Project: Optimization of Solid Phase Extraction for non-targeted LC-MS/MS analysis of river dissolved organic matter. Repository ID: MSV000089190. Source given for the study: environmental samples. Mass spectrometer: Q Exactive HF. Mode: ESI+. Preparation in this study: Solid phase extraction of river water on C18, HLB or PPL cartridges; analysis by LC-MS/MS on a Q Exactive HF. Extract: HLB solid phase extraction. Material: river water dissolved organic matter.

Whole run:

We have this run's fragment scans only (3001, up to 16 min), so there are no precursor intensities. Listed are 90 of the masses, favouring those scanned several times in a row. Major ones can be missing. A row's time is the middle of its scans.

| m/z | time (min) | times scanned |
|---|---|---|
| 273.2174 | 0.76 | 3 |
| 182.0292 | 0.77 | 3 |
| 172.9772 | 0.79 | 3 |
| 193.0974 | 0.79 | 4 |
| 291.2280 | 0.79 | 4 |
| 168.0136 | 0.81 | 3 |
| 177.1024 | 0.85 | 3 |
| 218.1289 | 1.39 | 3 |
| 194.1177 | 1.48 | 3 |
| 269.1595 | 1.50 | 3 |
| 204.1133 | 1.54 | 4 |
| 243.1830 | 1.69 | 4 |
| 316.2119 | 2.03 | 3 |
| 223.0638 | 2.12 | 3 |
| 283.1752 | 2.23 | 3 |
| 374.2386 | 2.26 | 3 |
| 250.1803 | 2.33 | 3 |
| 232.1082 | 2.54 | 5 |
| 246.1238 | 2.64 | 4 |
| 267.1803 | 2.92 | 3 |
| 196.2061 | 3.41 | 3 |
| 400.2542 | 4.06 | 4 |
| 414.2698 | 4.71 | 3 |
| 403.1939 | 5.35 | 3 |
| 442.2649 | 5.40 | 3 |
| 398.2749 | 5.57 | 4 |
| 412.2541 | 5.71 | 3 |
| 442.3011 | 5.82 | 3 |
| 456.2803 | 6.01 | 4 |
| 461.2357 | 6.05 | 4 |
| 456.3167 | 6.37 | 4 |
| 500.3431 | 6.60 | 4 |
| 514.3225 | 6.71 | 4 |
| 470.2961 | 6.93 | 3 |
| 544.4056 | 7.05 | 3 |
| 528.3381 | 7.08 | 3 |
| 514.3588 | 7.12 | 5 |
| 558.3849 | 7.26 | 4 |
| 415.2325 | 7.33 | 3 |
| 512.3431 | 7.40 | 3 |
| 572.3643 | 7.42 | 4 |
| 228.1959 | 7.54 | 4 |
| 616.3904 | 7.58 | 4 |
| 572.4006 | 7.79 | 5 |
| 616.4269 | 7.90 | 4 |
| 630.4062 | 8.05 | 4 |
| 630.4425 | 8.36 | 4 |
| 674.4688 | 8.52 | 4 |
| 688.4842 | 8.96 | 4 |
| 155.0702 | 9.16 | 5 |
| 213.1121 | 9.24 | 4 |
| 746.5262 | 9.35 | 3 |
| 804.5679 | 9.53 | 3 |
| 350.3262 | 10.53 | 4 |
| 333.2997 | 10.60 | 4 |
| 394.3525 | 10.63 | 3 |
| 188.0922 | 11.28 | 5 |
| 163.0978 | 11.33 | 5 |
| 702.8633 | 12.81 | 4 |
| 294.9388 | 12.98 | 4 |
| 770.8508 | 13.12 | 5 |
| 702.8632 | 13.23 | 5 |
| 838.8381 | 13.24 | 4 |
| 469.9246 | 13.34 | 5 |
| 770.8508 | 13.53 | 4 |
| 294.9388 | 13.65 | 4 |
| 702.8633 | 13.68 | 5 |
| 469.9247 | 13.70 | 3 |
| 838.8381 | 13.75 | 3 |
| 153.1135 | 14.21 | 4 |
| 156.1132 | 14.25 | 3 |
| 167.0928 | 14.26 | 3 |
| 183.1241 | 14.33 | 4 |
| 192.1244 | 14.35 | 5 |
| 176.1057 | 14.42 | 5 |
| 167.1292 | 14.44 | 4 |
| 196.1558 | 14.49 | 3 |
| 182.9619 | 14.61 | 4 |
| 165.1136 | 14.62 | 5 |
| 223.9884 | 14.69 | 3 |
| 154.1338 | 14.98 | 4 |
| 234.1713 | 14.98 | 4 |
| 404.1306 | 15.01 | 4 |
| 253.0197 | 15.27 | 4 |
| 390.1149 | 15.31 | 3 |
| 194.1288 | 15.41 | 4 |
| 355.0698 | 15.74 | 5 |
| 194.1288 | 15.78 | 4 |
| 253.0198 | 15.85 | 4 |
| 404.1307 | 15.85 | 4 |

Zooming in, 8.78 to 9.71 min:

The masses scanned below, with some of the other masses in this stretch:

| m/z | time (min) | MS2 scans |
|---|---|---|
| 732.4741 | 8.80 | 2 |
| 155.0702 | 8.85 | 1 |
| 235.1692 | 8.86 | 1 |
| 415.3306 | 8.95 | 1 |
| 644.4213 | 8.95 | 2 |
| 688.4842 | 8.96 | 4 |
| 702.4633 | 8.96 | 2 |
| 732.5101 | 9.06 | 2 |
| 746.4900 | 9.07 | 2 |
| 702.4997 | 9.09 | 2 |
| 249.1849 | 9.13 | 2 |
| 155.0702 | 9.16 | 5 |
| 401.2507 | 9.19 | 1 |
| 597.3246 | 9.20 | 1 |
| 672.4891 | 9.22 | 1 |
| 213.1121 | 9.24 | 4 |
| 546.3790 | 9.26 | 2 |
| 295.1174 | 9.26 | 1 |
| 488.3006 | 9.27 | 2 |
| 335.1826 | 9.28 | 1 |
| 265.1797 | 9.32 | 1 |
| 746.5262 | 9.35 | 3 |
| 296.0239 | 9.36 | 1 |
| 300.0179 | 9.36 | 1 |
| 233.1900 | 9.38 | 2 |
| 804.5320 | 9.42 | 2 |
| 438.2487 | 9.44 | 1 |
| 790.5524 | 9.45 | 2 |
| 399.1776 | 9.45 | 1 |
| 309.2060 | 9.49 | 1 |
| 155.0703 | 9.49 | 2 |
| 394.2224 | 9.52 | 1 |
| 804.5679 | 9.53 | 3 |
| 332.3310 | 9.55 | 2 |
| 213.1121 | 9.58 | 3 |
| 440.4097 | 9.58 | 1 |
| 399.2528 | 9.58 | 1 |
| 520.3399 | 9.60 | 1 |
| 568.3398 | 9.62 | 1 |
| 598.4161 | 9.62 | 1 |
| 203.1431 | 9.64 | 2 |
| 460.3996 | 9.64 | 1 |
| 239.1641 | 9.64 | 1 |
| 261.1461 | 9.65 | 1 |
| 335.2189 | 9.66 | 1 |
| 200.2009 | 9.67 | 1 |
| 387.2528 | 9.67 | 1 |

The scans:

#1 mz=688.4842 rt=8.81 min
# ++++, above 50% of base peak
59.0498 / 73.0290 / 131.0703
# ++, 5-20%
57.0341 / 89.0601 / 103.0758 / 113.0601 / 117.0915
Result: Tentatively CC(O)COC(C)COC(C)COC(C)COC(C)COC(C)COC(C)COC(C)COC(C)COC(C)COCCC(=O)O (C33H66O13, [M+NH4]+). Confidence 0.67.
Possible structures for C33H66O13 [M+NH4]+ (probability):
  CC(O)COC(C)COC(C)COC(C)COC(C)COC(C)COC(C)COC(C)COC(C)COC(C)COCCC(=O)O (67%)
  other (33%)
Peak formulas, by exact mass:
  131.0703 C6H11O3+
  117.0915 C6H13O2+
  113.0601 C6H9O2+
  103.0758 C5H11O2+
  89.0601 C4H9O2+
  73.0290 C3H5O2+
  59.0498 C3H7O+
  57.0341 C3H5O+

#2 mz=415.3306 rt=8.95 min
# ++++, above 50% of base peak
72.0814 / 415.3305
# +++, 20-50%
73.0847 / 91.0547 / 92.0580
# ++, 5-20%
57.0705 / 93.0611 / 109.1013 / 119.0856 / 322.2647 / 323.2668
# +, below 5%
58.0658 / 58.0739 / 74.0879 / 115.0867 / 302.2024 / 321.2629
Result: By mass alone: 119.0856 C9H11+, 109.1013 C8H13+, 91.0547 C7H7+. Possible markers: 91.0547 (benzyl or tropylium).

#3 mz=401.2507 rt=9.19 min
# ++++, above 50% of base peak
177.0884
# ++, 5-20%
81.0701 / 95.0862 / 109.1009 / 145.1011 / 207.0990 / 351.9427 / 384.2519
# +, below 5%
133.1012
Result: By mass alone: 145.1011 C11H13+, 81.0701 C6H9+. Candidate ion formulas, none certain: C19H38NaO7+ 0.40.

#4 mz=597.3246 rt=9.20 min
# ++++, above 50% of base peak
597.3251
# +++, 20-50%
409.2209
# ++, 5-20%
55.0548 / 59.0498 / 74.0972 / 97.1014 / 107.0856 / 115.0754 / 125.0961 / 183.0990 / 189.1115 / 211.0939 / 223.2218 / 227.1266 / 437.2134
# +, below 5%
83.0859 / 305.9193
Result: Tentative composition C29H50NaO11+.
Peak formulas, by exact mass:
  597.3251 precursor
  409.2209 C20H34NaO7+
  227.1266 C10H20NaO4+
  211.0939 C9H16NaO4+
  189.1115 C9H17O4+
  183.0990 C8H16NaO3+
  125.0961 C8H13O+
  115.0754 C6H11O2+
  107.0856 C8H11+
  97.1014 C7H13+
  83.0859 C6H11+
  59.0498 C3H7O+
  55.0548 C4H7+

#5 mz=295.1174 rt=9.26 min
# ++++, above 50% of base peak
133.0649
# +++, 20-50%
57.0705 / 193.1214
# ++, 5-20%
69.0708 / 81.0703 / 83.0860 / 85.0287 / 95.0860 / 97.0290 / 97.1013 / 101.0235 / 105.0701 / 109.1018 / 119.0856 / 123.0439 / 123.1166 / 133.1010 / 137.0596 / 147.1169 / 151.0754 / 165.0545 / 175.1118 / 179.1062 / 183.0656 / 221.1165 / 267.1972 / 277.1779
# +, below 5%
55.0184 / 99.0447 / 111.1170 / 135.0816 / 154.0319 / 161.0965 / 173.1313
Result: Tentative composition C15H19O6+. Confidence 0.76.
Peak formulas, by exact mass:
  183.0656 C9H11O4+
  179.1062 C11H15O2+
  175.1118 C12H15O+
  165.0545 C9H9O3+
  161.0965 C11H13O+
  151.0754 C9H11O2+
  147.1169 C11H15+
  137.0596 C8H9O2+
  135.0816 C9H11O+
  133.1010 C10H13+
  133.0649 C9H9O+
  123.1166 C9H15+
  123.0439 C7H7O2+
  119.0856 C9H11+
  111.1170 C8H15+
  109.1018 C8H13+
  105.0701 C8H9+
  101.0235 C4H5O3+
  99.0447 C5H7O2+
  97.1013 C7H13+
  97.0290 C5H5O2+
  95.0860 C7H11+
  85.0287 C4H5O2+
  83.0860 C6H11+
  81.0703 C6H9+
  69.0708 C5H9+
  57.0705 C4H9+
  55.0184 C3H3O+

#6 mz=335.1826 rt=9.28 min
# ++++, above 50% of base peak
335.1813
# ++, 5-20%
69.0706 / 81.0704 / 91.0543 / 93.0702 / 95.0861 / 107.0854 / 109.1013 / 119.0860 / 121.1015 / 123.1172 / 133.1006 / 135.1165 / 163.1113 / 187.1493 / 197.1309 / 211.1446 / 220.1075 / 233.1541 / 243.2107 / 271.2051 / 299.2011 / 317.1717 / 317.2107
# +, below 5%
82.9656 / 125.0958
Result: Mass differences fit H2O to 317.1717. By mass alone: 123.1172 C9H15+, 121.1015 C9H13+, 119.0860 C9H11+, 109.1013 C8H13+, 107.0854 C8H11+, 95.0861 C7H11+, 93.0702 C7H9+, 91.0543 C7H7+, 81.0704 C6H9+. Possible markers: 91.0543 (benzyl or tropylium).

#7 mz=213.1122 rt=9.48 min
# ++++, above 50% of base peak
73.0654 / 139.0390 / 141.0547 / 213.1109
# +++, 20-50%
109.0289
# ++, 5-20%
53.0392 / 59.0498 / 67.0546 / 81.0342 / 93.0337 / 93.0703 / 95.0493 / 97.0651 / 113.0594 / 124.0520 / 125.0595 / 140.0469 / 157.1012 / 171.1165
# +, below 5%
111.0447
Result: By mass alone: 141.0547 C7H9O3+, 139.0390 C7H7O3+, 125.0595 C7H9O2+, 109.0289 C6H5O2+, 97.0651 C6H9O+, 95.0493 C6H7O+, 93.0703 C7H9+, 93.0337 C6H5O+, 67.0546 C5H7+.

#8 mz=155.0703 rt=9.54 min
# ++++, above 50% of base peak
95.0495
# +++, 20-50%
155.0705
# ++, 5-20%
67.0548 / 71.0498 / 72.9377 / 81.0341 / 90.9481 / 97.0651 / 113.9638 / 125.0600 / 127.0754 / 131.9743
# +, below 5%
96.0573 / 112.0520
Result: Ion formula C8H11O3+; adduct and structure open. Confidence 1.00.
Peak formulas, by exact mass:
  155.0705 precursor
  127.0754 C7H11O2+ loss of CO
  125.0600 C7H9O2+ loss of CH2O
  97.0651 C6H9O+ loss of C2H2O2
  95.0495 C6H7O+ loss of C2H4O2
  81.0341 C5H5O+ loss of C3H6O2
  71.0498 C4H7O+ loss of C4H4O2
  67.0548 C5H7+ loss of C3H4O3

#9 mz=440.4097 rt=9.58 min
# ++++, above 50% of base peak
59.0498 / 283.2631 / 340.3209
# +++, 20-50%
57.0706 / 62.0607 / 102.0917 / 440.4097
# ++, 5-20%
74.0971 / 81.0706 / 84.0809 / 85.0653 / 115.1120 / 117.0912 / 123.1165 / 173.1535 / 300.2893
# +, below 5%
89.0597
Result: Ion C27H54NO3+, likely [M+H]+ of C27H53NO3; structure open. Confidence 0.92.
Possible structures for C27H53NO3 [M+H]+ (probability):
  CCCCCCCCCCCCCCCC(=O)OCCN1C(C)(C)CC(O)CC1(C)C (in silico) (20%)
  other (80%)
Peak formulas, by exact mass:
  440.4097 precursor
  340.3209 C21H42NO2+
  300.2893 C18H38NO2+
  283.2631 C18H35O2+
  173.1535 C10H21O2+
  123.1165 C9H15+
  117.0912 C6H13O2+
  115.1120 C7H15O+
  102.0917 C5H12NO+
  85.0653 C5H9O+
  84.0809 C5H10N+
  81.0706 C6H9+
  74.0971 C4H12N+
  62.0607 C2H8NO+
  59.0498 C3H7O+
  57.0706 C4H9+

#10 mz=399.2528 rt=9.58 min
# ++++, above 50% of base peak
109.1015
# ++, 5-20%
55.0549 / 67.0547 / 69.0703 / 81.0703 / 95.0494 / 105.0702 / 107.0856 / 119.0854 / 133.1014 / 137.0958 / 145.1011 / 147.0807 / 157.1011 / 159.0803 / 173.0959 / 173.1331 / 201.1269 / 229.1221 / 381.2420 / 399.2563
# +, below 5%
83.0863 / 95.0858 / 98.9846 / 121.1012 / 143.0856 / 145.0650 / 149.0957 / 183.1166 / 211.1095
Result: Ion formula C25H35O4+; adduct and structure open. Confidence 0.97. Class: Prenol lipids.
Peak formulas, by exact mass:
  399.2563 precursor
  381.2420 C25H33O3+ loss of H2O
  229.1221 C15H17O2+
  201.1269 C14H17O+
  183.1166 C14H15+
  173.1331 C13H17+
  173.0959 C12H13O+
  159.0803 C11H11O+
  157.1011 C12H13+
  149.0957 C10H13O+
  147.0807 C10H11O+
  145.1011 C11H13+
  145.0650 C10H9O+
  143.0856 C11H11+
  137.0958 C9H13O+
  133.1014 C10H13+
  121.1012 C9H13+
  119.0854 C9H11+
  109.1015 C8H13+
  107.0856 C8H11+
  105.0702 C8H9+
  95.0858 C7H11+
  95.0494 C6H7O+
  83.0863 C6H11+
  81.0703 C6H9+
  69.0703 C5H9+
  67.0547 C5H7+
  55.0549 C4H7+

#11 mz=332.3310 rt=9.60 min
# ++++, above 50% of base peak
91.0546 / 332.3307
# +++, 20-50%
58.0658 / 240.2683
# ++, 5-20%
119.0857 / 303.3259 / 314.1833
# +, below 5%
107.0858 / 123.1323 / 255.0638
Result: Benzyl-dimethyl-tetradecylammonium, CCCCCCCCCCCCCC[N+](C)(C)Cc1ccccc1 or a close isomer (C23H42N, [M]+). Confidence 0.94. Class: Benzene and substituted derivatives.
Peak formulas, by exact mass:
  332.3307 precursor
  240.2683 C16H34N+ loss of C7H8
  119.0857 C9H11+
  107.0858 C8H11+
  91.0546 C7H7+
  58.0658 C3H8N+

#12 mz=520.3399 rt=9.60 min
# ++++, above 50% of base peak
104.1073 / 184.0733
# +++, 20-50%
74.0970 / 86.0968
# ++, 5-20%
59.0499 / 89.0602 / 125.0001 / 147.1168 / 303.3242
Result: LPC 18:2, C26H50NO7P, [M+H]+; lysophosphatidylcholine by its class-specific fragments.
Peak formulas, by exact mass:
  184.0733 C5H15NO4P+
  147.1168 C11H15+
  125.0001 C2H6O4P+
  104.1073 C5H14NO+
  86.0968 C5H12N+
  74.0970 C4H12N+
  59.0499 C3H7O+

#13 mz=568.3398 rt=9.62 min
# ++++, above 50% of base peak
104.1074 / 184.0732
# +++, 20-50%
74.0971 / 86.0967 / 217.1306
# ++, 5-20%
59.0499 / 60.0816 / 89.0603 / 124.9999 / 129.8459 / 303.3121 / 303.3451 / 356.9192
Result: Fragments are those of a lysophosphatidylcholine. Mass fits LPC 22:6, C30H50NO7P, as [M+H]+.
Peak formulas, by exact mass:
  184.0732 C5H15NO4P+
  124.9999 C2H6O4P+
  104.1074 C5H14NO+
  86.0967 C5H12N+
  74.0971 C4H12N+
  60.0816 C3H10N+
  59.0499 C3H7O+

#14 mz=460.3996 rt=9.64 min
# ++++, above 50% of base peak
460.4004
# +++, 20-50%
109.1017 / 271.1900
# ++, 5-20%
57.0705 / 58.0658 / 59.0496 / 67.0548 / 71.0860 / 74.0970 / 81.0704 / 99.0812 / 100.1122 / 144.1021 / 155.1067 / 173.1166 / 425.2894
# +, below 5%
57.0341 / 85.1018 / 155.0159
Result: By mass alone: 155.1067 C9H15O2+, 144.1021 C7H14NO2+, 109.1017 C8H13+, 100.1122 C6H14N+, 85.1018 C6H13+, 81.0704 C6H9+, 74.0970 C4H12N+, 71.0860 C5H11+, 67.0548 C5H7+, 59.0496 C3H7O+.

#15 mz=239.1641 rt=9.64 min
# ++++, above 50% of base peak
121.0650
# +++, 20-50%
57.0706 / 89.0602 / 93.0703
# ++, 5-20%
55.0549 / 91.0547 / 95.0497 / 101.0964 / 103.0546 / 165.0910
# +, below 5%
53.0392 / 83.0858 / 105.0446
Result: Tentatively 2-(2-butoxyethoxy)ethoxybenzene, CCCCOCCOCCOc1ccccc1 (C14H22O3, [M+H]+). Confidence 0.68. Class: Phenol ethers.
Possible structures for C14H22O3 [M+H]+ (probability):
  2-(2-butoxyethoxy)ethoxybenzene, CCCCOCCOCCOc1ccccc1 (68%)
  other (32%)
Peak formulas, by exact mass:
  165.0910 C10H13O2+ loss of C4H10O
  121.0650 C8H9O+
  103.0546 C8H7+
  101.0964 C6H13O+
  95.0497 C6H7O+
  93.0703 C7H9+
  91.0547 C7H7+
  83.0858 C6H11+
  57.0706 C4H9+
  55.0549 C4H7+
  53.0392 C4H5+

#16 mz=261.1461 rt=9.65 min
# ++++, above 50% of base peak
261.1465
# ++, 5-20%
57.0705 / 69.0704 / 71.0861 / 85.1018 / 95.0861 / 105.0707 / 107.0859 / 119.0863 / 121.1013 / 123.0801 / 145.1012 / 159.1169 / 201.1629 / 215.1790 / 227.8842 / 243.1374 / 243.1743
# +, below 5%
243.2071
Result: Elutes with scan 15, and the two masses fit one molecule, C14H22O3, as [M+H]+ there and [M+Na]+ here. The ion is then C14H22NaO3+.
Peak formulas, by exact mass:
  261.1465 precursor
  159.1169 C12H15+
  145.1012 C11H13+
  123.0801 C8H11O+
  121.1013 C9H13+
  119.0863 C9H11+
  107.0859 C8H11+
  105.0707 C8H9+
  95.0861 C7H11+
  85.1018 C6H13+
  71.0861 C5H11+
  69.0704 C5H9+
  57.0705 C4H9+

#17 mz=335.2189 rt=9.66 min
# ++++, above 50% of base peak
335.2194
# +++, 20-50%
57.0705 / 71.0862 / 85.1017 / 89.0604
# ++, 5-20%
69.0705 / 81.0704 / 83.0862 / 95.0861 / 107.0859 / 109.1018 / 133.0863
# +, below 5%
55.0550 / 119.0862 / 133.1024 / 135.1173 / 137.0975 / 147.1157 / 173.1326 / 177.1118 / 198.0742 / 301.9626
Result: Tentative composition C18H32NaO4+. Confidence 0.50.
Peak formulas, by exact mass:
  335.2194 precursor
  173.1326 C13H17+
  135.1173 C10H15+
  119.0862 C9H11+
  109.1018 C8H13+
  107.0859 C8H11+
  95.0861 C7H11+
  85.1017 C6H13+
  83.0862 C6H11+
  81.0704 C6H9+
  71.0862 C5H11+
  69.0705 C5H9+
  57.0705 C4H9+
  55.0550 C4H7+

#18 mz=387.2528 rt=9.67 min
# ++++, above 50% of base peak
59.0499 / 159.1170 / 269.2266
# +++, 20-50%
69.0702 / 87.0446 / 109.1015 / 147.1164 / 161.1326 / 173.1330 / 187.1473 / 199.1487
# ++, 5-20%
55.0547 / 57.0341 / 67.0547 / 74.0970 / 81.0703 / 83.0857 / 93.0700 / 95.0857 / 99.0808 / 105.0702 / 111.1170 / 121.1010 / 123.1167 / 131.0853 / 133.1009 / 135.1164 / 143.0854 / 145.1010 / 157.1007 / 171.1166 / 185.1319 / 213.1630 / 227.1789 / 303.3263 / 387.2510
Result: Tentative composition C24H35O4+. Confidence 0.79.
Peak formulas, by exact mass:
  387.2510 precursor
  269.2266 C20H29+
  227.1789 C17H23+
  199.1487 C15H19+
  185.1319 C14H17+
  173.1330 C13H17+
  171.1166 C13H15+
  161.1326 C12H17+
  159.1170 C12H15+
  157.1007 C12H13+
  147.1164 C11H15+
  145.1010 C11H13+
  143.0854 C11H11+
  135.1164 C10H15+
  133.1009 C10H13+
  131.0853 C10H11+
  123.1167 C9H15+
  121.1010 C9H13+
  111.1170 C8H15+
  109.1015 C8H13+
  105.0702 C8H9+
  99.0808 C6H11O+
  95.0857 C7H11+
  93.0700 C7H9+
  87.0446 C4H7O2+
  83.0857 C6H11+
  81.0703 C6H9+
  69.0702 C5H9+
  67.0547 C5H7+
  59.0499 C3H7O+
  57.0341 C3H5O+
  55.0547 C4H7+

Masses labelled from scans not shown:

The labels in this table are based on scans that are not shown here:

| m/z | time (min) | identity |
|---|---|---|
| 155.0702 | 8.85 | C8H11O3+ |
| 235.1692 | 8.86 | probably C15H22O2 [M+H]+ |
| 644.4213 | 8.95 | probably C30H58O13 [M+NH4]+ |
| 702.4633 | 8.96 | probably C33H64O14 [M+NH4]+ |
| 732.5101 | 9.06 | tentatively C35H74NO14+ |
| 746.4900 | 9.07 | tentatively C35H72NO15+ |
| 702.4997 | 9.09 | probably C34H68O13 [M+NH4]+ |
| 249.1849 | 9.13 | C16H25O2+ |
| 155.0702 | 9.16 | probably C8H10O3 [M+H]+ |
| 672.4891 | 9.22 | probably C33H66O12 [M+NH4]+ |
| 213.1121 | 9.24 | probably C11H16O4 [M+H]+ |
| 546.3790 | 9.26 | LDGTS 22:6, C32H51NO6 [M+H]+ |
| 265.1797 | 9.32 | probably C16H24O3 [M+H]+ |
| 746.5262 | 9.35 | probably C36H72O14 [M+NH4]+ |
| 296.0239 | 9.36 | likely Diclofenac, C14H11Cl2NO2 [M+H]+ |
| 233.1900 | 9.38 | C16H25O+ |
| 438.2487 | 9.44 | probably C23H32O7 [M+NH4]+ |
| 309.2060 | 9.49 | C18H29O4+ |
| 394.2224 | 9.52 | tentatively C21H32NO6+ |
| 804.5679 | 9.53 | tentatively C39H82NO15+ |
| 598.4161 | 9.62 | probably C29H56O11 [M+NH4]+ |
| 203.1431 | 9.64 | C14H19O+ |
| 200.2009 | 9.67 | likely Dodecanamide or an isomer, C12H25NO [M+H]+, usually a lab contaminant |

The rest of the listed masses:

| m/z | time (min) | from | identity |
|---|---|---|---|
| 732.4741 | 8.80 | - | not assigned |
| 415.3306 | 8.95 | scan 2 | not assigned |
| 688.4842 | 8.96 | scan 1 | tentatively CC(O)COC(C)COC(C)COC(C)COC(C)COC(C)COC(C)COC(C)COC(C)COC(C)COCCC(=O)O, C33H66O13 [M+NH4]+, usually a lab contaminant |
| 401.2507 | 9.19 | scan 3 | not assigned |
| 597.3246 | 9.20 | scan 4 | tentatively C29H50NaO11+ |
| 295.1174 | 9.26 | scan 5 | tentatively C15H19O6+ |
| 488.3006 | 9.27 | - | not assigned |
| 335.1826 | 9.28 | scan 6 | not assigned |
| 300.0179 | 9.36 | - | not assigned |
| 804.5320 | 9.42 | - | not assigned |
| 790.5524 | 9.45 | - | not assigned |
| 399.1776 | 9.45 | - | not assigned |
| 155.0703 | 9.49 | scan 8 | C8H11O3+ |
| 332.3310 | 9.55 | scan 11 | Benzyl-dimethyl-tetradecylammonium or an isomer, C23H42N [M]+, usually a lab contaminant |
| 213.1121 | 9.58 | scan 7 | not assigned |
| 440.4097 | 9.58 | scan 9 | probably C27H53NO3 [M+H]+ |
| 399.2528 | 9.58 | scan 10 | C25H35O4+ |
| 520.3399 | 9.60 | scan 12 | LPC 18:2, C26H50NO7P [M+H]+ |
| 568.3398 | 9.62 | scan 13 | LPC 22:6, C30H50NO7P [M+H]+ |
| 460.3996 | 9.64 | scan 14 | not assigned |
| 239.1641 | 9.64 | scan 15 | tentatively 2-(2-butoxyethoxy)ethoxybenzene, C14H22O3 [M+H]+ |
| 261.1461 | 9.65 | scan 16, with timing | probably [M+Na]+ of the molecule that gives 239.1641 (tentatively 2-(2-butoxyethoxy)ethoxybenzene) |
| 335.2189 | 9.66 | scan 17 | tentatively C18H32NaO4+ |
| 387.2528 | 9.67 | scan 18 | tentatively C24H35O4+ |

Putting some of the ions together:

- At 9.64 min, 2 masses probably come from one molecule, tentatively 2-(2-butoxyethoxy)ethoxybenzene (C14H22O3): 239.1641 [M+H]+ and 261.1461 [M+Na]+.